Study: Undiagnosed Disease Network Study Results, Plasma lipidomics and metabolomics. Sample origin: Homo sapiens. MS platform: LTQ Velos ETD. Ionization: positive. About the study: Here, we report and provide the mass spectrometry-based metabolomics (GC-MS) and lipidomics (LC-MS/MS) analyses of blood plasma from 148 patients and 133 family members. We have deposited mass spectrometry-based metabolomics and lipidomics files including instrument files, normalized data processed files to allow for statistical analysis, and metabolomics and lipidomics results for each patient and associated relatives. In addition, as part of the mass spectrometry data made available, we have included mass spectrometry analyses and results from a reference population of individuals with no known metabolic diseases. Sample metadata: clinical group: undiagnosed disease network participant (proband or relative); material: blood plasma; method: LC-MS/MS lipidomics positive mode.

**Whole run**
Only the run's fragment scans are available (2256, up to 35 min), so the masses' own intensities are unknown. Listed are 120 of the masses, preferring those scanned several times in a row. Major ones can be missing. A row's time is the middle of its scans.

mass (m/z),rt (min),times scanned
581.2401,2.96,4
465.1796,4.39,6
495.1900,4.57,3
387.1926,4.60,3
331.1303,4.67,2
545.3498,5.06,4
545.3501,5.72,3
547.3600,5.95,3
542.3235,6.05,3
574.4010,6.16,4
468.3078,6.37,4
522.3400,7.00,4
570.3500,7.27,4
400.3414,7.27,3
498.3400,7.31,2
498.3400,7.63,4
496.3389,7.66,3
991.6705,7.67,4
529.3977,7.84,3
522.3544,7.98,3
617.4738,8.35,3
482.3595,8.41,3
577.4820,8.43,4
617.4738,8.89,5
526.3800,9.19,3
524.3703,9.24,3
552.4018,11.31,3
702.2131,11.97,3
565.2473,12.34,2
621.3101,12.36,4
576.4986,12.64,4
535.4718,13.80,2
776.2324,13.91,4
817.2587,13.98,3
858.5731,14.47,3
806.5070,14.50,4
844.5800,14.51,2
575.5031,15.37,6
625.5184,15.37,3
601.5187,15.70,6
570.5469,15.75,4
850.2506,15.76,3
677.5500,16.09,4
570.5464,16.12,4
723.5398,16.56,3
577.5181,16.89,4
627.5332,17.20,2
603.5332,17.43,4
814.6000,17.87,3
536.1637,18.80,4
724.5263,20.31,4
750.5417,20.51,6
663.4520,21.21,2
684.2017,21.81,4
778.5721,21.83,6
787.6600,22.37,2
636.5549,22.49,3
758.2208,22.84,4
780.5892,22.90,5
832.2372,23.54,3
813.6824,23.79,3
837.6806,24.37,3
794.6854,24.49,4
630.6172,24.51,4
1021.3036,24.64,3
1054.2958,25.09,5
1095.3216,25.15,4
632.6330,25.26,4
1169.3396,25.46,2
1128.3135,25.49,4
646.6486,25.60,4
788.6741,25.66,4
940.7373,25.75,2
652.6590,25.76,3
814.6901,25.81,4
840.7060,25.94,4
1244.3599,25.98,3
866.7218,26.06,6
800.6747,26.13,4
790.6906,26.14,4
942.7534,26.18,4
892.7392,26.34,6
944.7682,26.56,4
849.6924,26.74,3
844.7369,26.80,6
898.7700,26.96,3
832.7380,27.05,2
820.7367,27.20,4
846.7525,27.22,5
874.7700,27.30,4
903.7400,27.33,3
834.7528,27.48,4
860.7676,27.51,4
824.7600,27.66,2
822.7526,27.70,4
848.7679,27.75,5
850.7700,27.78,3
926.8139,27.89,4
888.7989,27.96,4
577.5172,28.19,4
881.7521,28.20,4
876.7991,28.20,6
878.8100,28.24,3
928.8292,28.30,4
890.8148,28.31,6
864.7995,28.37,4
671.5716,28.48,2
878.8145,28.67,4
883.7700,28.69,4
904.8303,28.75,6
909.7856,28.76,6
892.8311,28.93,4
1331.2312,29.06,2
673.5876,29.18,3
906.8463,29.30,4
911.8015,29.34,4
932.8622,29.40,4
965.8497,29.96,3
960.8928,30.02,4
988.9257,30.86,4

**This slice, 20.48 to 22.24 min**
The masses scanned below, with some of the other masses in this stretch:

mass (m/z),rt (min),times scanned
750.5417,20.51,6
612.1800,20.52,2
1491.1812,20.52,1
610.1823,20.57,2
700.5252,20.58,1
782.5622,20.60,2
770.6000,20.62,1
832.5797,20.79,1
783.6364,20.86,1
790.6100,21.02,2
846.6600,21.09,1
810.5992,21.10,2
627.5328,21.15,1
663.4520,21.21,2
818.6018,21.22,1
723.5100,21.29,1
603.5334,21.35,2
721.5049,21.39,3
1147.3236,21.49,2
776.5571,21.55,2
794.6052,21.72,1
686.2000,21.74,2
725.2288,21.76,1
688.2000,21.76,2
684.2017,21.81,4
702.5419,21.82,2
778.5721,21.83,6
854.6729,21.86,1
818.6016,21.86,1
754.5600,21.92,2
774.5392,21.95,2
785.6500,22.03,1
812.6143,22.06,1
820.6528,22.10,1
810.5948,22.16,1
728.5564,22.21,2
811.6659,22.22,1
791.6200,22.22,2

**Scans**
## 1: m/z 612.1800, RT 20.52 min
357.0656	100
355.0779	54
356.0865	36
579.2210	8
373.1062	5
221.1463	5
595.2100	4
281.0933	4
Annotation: Likely siloxane background ion. A better scan would help confirm this. Confidence 0.88.

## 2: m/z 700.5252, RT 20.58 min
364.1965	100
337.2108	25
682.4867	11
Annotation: Ion formula probably C39H75NO7P+.

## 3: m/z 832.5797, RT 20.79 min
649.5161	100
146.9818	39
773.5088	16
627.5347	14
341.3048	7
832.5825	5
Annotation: A weak lead: PC 38:4, C46H84NO8P, [M+Na]+. Confidence 0.50.
Peak formulas, by exact mass:
- 832.5825 = C46H84NNaO8P+ precursor
- 773.5088 = C43H75NaO8P+ (loss of C3H9N)
- 627.5347 = C41H71O4+
- 341.3048 = C21H41O3+
- 146.9818 = C2H5NaO4P+

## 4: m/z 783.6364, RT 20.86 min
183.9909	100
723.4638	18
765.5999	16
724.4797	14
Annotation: Likely the lipid SM 40:3;O2 (C45H87N2O6P, [M+H]+). A better scan would help confirm this. Confidence 0.77.
Peak formulas, by exact mass:
- 765.5999 = C45H84NO6P+•
- 183.9909 = C7H5O4P+•

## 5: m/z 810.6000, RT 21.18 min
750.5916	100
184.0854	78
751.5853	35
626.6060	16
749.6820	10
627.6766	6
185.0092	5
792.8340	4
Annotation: Likely the lipid PC 38:4 (C46H84NO8P, [M+H]+). Confidence 0.86.
Peak formulas, by exact mass:
- 751.5853 = C44H82NO6P+•
- 750.5916 = C45H83O6P+•
- 626.6060 = C39H80NO4+

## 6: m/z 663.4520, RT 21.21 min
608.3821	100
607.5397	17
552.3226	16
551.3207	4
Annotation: The ion is C42H64O4P+. A better scan would help confirm this. Some main peaks are unassigned, so the spectrum may be mixed.

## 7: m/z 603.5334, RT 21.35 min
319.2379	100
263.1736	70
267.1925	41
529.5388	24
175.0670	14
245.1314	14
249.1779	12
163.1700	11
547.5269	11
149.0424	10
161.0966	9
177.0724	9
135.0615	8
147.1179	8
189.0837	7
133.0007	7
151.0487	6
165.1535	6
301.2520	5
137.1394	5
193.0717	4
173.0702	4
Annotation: Ion formula probably C39H71O4+.

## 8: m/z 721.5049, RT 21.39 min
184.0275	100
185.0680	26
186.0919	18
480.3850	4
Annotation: Ion formula probably C38H73O12+. A better scan would help confirm this. Some main peaks are unassigned, so the spectrum may be mixed.

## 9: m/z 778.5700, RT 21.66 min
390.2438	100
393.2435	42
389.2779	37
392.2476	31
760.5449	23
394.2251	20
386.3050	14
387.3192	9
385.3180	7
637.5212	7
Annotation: The ion is C45H81NO7P+. A better scan would help confirm this. Confidence 0.94.
Peak formulas, by exact mass:
- 394.2251 = C22H35O4P+•
- 393.2435 = C26H33O3+
- 390.2438 = C26H32NO2+
- 386.3050 = C25H40NO2+

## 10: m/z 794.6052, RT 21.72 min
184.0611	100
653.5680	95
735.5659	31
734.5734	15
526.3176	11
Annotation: Likely formula C46H84NO7P ([M+H]+, ion C46H85NO7P+). A better scan would help confirm this. Confidence 0.75.
Peak formulas, by exact mass:
- 735.5659 = C44H80O6P+ (loss of C2H5NO)
- 184.0611 = C8H10NO4+

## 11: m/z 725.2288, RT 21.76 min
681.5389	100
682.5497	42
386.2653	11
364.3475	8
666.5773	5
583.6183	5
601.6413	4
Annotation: Ion formula probably C33H41O18+. A better scan would help confirm this. Some main peaks are unassigned, so the spectrum may be mixed.

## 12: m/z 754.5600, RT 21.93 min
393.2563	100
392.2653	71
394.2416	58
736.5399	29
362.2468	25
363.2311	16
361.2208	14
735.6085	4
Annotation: Formula candidates: C39H81NO10P+, score 0.11. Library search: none.

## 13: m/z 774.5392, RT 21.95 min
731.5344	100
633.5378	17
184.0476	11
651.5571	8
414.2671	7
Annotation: Likely the lipid PE O-38:5 (C43H78NO7P, [M+Na]+). A better scan would help confirm this. Confidence 0.75.
Peak formulas, by exact mass:
- 731.5344 = C42H77NaO6P+ (loss of HNCO)
- 633.5378 = C40H74O3P+

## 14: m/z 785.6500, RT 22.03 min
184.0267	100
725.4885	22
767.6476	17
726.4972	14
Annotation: Ion formula probably C45H90N2O6P+.

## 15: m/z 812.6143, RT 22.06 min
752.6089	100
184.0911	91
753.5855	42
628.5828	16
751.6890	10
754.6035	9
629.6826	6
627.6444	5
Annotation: Ion formula probably C46H87NO8P+. A better scan would help confirm this.

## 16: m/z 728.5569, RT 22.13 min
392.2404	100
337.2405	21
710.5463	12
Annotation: Ion formula probably C41H79NO7P+. A better scan would help confirm this.

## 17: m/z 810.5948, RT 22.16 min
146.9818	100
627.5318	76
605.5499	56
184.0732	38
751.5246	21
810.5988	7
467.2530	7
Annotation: Ion formula probably C44H86NNaO8P+. A better scan would help confirm this. Confidence 0.85.
Peak formulas, by exact mass:
- 810.5988 = C44H86NNaO8P+ precursor
- 751.5246 = C41H77NaO8P+ (loss of C3H9N)
- 605.5499 = C39H73O4+
- 467.2530 = C23H41NaO6P+
- 146.9818 = C2H5NaO4P+

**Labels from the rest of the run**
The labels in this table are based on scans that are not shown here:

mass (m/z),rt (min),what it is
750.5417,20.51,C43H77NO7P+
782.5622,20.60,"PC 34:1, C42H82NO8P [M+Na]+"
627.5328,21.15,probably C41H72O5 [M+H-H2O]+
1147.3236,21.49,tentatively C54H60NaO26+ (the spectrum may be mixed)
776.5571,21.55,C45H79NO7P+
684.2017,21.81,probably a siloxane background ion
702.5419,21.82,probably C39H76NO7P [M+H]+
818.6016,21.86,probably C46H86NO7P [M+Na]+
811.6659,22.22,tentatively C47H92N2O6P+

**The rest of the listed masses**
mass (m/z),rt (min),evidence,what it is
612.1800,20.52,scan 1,probably a siloxane background ion
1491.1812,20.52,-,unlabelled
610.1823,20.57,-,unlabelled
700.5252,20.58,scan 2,tentatively C39H75NO7P+
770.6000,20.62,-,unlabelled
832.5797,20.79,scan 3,"tentatively PC 38:4, C46H84NO8P [M+Na]+"
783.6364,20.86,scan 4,"likely SM 40:3;O2, C45H87N2O6P [M+H]+"
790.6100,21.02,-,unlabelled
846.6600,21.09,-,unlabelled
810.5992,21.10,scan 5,"likely PC 38:4, C46H84NO8P [M+H]+"
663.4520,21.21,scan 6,probably C42H64O4P+ (the spectrum may be mixed)
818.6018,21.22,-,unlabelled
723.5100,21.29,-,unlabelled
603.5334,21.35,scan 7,tentatively C39H71O4+
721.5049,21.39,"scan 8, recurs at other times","tentatively C38H73O12+ (the spectrum may be mixed) (perhaps background, or a peak's tail)"
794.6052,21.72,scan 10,probably C46H84NO7P [M+H]+
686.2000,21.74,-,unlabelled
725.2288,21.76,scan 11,tentatively C33H41O18+ (the spectrum may be mixed)
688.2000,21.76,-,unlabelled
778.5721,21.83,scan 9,probably C45H81NO7P+
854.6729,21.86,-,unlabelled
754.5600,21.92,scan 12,unlabelled
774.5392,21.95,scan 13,"likely PE O-38:5, C43H78NO7P [M+Na]+"
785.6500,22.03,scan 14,tentatively C45H90N2O6P+
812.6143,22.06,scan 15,tentatively C46H87NO8P+
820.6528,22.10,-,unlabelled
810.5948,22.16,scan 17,tentatively C44H86NNaO8P+
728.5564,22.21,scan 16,tentatively C41H79NO7P+
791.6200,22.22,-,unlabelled